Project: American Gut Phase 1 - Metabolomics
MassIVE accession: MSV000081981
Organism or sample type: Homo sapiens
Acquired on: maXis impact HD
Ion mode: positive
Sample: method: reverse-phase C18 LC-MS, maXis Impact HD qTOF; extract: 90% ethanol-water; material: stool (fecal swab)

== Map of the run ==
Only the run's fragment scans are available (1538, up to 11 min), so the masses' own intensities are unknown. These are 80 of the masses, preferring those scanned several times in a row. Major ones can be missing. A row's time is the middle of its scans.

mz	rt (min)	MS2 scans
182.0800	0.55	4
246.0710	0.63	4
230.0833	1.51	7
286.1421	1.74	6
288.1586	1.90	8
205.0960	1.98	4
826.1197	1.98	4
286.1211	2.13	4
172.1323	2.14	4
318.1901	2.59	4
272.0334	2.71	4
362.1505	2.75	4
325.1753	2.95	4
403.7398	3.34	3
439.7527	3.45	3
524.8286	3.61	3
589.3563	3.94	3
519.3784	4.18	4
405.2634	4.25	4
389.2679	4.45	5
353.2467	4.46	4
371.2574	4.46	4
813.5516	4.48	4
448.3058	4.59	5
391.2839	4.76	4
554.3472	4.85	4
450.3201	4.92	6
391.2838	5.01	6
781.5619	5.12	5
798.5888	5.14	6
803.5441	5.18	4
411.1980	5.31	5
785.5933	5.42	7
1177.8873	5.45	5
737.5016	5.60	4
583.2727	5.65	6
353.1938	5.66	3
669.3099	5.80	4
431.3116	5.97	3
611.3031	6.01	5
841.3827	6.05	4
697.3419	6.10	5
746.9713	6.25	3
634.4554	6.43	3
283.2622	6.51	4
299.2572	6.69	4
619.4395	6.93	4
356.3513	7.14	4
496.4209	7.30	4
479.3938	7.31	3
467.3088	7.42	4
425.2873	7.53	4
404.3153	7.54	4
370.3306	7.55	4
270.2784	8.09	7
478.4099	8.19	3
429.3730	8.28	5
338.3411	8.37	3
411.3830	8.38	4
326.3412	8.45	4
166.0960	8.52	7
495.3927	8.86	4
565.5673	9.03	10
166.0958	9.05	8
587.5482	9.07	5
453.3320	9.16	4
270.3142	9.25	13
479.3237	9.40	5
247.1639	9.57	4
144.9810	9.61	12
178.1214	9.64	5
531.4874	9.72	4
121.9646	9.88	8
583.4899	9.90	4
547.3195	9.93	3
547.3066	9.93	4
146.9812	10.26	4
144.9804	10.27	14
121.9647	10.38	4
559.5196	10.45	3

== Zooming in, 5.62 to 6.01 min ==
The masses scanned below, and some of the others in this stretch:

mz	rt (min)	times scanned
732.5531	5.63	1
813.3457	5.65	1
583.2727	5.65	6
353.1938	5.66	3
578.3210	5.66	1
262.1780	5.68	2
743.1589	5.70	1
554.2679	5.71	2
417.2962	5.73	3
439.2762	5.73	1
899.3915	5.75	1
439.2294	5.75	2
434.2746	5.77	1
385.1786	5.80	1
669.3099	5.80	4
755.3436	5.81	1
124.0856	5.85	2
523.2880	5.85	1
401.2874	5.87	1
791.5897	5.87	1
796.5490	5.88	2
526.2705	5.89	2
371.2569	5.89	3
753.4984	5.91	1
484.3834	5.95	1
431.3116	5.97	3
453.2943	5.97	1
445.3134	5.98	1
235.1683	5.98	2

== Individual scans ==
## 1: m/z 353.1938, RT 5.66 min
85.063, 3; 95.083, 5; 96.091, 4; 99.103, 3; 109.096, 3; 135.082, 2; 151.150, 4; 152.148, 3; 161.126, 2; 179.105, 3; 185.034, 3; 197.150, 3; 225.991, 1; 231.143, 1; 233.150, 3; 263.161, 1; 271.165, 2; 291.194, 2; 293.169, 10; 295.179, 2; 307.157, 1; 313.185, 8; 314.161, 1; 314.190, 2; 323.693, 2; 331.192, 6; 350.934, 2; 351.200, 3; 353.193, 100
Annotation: Tentative composition C17H30NaO6+. This scan alone may not settle the call.

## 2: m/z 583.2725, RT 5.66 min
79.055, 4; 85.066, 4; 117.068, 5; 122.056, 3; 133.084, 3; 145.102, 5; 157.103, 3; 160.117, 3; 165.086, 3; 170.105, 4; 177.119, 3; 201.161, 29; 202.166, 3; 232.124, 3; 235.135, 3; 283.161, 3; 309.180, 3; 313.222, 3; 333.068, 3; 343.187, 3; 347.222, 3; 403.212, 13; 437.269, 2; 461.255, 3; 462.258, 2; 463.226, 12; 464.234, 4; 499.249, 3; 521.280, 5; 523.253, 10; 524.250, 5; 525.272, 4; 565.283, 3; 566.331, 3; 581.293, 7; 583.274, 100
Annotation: Tentative composition C29H43O12+.
Annotated peaks: 79.055 = C6H7+; 85.066 = C5H9O+; 117.068 = C9H9+; 133.084 = C6H13O3+; 145.102 = C11H13+; 201.161 = C15H21+; 309.180 = C21H25O2+; 343.187 = C21H27O4+; 347.222 = C21H31O4+; 463.226 = C25H35O8+; 499.249 = C25H39O10+ loss of C4H4O2; 523.253 = C27H39O10+ loss of C2H4O2; 583.274 = C29H43O12+ precursor

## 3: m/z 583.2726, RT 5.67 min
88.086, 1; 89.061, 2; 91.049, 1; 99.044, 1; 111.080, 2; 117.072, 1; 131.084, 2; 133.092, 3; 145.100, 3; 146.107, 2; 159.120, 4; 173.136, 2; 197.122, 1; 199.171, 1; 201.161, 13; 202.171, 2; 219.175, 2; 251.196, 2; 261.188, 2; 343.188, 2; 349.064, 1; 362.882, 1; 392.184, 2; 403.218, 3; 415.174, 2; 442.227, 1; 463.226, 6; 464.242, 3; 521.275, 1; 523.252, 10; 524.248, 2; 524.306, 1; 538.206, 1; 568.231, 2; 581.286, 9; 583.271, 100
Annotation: Tentative composition C27H44NaO12+. This scan alone may not settle the call.
Annotated peaks: 89.061 = C4H9O2+; 99.044 = C5H7O2+; 111.080 = C7H11O+; 145.100 = C11H13+; 251.196 = C14H28NaO2+; 343.188 = C19H28NaO4+; 415.174 = C16H31O12+; 583.271 = C27H44NaO12+ precursor

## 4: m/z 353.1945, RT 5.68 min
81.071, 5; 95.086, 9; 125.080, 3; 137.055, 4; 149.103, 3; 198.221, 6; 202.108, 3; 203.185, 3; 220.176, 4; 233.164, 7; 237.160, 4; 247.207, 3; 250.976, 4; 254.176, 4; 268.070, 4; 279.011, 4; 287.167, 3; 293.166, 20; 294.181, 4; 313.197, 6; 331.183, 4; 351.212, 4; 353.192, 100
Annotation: Tentative composition C17H30NaO6+. This scan alone may not settle the call.

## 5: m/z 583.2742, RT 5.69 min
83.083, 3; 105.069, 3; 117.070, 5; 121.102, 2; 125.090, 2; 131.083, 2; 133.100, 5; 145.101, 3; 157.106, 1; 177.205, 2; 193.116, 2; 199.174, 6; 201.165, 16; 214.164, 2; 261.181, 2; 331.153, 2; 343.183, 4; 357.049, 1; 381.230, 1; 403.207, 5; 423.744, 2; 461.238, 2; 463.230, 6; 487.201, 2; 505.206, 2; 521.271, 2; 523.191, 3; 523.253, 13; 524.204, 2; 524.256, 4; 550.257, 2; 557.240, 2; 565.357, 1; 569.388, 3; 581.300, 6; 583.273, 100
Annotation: Tentative composition C27H44NaO12+. This scan alone may not settle the call.
Annotated peaks: 105.069 = C8H9+; 117.070 = C9H9+; 121.102 = C9H13+; 145.101 = C11H13+; 343.183 = C19H28NaO4+; 403.207 = C21H32NaO6+; 461.238 = C22H37O10+; 521.271 = C26H42NaO9+ loss of CH2O3; 583.273 = C27H44NaO12+ precursor

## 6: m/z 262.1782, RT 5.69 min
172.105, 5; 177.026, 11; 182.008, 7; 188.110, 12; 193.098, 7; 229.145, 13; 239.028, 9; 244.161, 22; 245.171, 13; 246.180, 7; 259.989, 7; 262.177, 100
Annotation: Tentative composition C16H24NO2+.

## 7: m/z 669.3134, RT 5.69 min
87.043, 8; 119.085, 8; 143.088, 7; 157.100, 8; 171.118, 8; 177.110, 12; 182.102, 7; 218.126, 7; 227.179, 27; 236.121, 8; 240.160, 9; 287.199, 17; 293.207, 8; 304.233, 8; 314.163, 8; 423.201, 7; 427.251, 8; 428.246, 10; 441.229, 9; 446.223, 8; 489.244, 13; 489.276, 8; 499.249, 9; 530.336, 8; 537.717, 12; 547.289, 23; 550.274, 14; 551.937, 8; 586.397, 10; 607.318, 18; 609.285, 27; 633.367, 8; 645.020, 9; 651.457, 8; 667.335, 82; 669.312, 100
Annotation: Tentative composition C31H50NaO14+. This scan alone may not settle the call.
Annotated peaks: 87.043 = C4H7O2+; 119.085 = C9H11+; 157.100 = C12H13+; 227.179 = C17H23+; 427.251 = C19H39O10+; 441.229 = C19H37O11+; 489.244 = C25H38NaO8+; 489.276 = C26H42NaO7+; 609.285 = C29H46NaO12+ loss of C2H4O2; 669.312 = C31H50NaO14+ precursor

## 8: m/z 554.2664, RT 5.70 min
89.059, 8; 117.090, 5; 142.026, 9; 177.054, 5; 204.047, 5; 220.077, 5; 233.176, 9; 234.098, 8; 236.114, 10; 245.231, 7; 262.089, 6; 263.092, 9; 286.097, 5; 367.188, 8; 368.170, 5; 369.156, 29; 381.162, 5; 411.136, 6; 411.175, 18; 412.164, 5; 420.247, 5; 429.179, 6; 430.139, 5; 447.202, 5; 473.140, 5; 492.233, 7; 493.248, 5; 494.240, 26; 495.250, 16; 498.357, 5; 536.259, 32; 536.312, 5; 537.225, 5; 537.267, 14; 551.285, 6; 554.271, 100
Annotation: Neutral losses: C2H4O2 to 494.240. Fragments with one fitting formula: 89.059 C4H9O2+. Often a marker: 89.059 (polyethylene glycol unit); isomers are possible.

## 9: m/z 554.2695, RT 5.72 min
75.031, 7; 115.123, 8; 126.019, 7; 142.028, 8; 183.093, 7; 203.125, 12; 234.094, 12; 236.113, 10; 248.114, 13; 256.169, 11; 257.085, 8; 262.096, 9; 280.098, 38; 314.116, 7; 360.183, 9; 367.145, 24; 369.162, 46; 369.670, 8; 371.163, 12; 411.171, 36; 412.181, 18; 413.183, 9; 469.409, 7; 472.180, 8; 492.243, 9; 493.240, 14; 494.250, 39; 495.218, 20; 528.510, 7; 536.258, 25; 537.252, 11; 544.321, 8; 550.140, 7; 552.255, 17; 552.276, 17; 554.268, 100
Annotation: Tentative formulas, best first: C26H40N3O10+, score 0.21. Neutral losses: H2O to 536.258, C2H4O2 to 494.250. Fragments with one fitting formula: 115.123 C6H15N2+.

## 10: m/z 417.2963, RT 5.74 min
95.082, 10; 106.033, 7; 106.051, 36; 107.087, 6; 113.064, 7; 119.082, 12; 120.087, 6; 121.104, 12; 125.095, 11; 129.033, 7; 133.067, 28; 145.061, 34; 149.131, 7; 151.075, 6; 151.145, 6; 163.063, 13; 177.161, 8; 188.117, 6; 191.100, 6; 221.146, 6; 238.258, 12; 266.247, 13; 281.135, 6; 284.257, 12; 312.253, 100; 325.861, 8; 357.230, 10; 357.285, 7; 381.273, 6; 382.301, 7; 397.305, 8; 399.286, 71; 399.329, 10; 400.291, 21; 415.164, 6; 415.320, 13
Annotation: C21H41N2O6+; most likely C21H40N2O6 as [M+H]+. No structure assigned. This scan alone may not settle the call.
Annotated peaks: 107.087 = C8H11+; 119.082 = C4H11N2O2+; 125.095 = C8H13O+; 129.033 = C9H5O+; 145.061 = C5H9N2O3+; 149.131 = C11H17+; 151.075 = C9H11O2+; 177.161 = C13H21+; 191.100 = C7H15N2O4+; 221.146 = C9H21N2O4+; 266.247 = C17H32NO+; 284.257 = C17H34NO2+; 312.253 = C18H34NO3+; 381.273 = C21H37N2O4+ loss of 2 H2O; 399.286 = C21H39N2O5+ loss of H2O
Possible structures for C21H40N2O6 [M+H]+ (probability): CCCCCCCCCCCCCC(O)CC(=O)NCC(=O)NC(CO)C(=O)O (in silico): 13%; CC(C)CCCCCCCCCCC(O)CC(=O)NCC(=O)NC(CO)C(=O)O (in silico): 3%; not listed: 84%

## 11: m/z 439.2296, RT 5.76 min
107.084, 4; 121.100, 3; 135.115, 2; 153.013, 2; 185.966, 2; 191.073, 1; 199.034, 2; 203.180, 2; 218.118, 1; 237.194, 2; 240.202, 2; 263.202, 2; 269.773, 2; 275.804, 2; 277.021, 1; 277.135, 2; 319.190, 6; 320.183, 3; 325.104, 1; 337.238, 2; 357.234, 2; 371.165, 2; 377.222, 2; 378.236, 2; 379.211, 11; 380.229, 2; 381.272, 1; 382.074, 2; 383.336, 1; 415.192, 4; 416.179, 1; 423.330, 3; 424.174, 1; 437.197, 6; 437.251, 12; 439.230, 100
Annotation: Tentative composition C21H36NaO8+. This scan alone may not settle the call.

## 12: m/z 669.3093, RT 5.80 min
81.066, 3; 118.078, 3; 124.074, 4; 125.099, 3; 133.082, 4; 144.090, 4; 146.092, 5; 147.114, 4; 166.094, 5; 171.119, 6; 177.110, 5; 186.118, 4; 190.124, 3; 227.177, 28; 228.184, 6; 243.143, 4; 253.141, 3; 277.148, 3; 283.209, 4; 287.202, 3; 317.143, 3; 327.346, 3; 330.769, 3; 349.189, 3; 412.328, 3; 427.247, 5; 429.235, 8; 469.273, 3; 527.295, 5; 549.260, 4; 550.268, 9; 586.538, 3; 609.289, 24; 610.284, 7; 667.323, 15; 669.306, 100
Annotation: Tentative composition C31H50NaO14+. This scan alone may not settle the call.
Annotated peaks: 287.202 = C19H27O2+; 317.143 = C11H25O10+; 427.247 = C24H36NaO5+; 527.295 = C29H44NaO7+; 549.260 = C27H42NaO10+; 669.306 = C31H50NaO14+ precursor

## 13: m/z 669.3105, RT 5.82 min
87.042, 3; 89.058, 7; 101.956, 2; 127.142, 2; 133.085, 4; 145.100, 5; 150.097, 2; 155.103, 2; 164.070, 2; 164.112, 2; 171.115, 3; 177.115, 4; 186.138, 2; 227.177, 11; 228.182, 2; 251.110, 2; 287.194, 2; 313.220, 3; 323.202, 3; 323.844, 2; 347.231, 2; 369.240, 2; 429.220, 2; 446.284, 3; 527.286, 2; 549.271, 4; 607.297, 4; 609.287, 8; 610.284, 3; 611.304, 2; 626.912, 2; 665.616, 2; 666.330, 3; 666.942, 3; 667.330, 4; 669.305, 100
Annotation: Tentative composition C31H50NaO14+. This scan alone may not settle the call.
Annotated peaks: 87.042 = C4H7O2+; 89.058 = C4H9O2+; 133.085 = C6H13O3+; 145.100 = C11H13+; 155.103 = C7H16NaO2+; 171.115 = C13H15+; 251.110 = C10H19O7+; 287.194 = C17H28NaO2+; 323.202 = C15H31O7+; 347.231 = C23H32NaO+; 429.220 = C23H34NaO6+; 527.286 = C27H43O10+; 549.271 = C29H41O10+; 607.297 = C28H47O14+ loss of C3H3Na; 669.305 = C31H50NaO14+ precursor

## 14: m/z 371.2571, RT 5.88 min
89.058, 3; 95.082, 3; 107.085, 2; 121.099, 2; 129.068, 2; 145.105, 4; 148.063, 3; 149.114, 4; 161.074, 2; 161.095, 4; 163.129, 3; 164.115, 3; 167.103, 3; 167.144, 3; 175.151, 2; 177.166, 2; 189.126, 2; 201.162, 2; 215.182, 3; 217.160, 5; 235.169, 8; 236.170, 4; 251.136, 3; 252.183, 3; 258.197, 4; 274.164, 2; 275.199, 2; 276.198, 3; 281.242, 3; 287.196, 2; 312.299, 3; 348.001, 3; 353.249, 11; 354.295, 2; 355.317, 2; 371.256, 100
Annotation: Tentative composition C24H35O3+.

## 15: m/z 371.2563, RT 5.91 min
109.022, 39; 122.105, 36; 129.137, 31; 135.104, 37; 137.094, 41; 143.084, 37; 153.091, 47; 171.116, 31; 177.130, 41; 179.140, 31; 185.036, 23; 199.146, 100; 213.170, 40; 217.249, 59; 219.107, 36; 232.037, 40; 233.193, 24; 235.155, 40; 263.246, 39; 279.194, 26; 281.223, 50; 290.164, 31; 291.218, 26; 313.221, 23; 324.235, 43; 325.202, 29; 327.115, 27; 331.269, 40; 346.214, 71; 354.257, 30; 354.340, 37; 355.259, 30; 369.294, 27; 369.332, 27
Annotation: Fragments with one fitting formula: 171.116 C13H15+, 129.137 C7H17N2+.

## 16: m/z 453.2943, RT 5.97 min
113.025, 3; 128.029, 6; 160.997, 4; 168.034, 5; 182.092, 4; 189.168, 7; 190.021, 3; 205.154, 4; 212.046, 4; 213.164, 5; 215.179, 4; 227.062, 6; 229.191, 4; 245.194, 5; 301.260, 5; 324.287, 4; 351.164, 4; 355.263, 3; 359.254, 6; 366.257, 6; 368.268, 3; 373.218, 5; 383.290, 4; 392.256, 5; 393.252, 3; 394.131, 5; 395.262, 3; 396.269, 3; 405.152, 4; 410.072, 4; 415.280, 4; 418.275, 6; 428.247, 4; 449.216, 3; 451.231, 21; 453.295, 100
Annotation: Tentative composition C22H42N2NaO6+. Another ion of the same compound would help confirm this.

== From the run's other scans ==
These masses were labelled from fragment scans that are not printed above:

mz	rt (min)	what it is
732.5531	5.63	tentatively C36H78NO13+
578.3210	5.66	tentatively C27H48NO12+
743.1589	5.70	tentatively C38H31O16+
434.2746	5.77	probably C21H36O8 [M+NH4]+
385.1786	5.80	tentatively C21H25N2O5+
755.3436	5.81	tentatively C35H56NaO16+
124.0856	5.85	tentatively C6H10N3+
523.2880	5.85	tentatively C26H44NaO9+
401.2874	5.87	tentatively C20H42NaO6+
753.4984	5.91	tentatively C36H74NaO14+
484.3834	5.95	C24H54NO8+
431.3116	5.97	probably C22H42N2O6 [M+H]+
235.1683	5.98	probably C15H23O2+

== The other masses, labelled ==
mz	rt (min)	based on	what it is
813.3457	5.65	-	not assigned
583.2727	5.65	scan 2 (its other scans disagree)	tentatively C29H43O12+
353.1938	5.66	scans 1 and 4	tentatively C17H30NaO6+
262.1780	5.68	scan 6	tentatively C16H24NO2+
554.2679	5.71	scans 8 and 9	not assigned
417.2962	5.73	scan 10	probably C21H40N2O6 [M+H]+
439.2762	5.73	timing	probably [M+Na]+ of the molecule that gives 417.2962 (C21H40N2O6)
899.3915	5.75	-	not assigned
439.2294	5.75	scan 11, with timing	probably [M+Na]+ of the molecule that gives 434.2746 (C21H36O8)
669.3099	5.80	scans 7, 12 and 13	tentatively C31H50NaO14+
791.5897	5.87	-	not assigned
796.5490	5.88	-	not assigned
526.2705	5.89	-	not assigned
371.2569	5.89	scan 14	tentatively C24H35O3+
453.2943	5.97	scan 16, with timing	probably [M+Na]+ of the molecule that gives 431.3116 (C22H42N2O6)
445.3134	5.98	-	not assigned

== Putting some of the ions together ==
- At 5.73 min, 2 masses probably come from one molecule, C21H40N2O6: 417.2962 [M+H]+ and 439.2762 [M+Na]+.
- At 5.77 min, 2 masses probably come from one molecule, C21H36O8: 434.2746 [M+NH4]+ and 439.2294 [M+Na]+.
- At 5.97 min, 2 masses probably come from one molecule, C22H42N2O6: 431.3116 [M+H]+ and 453.2943 [M+Na]+.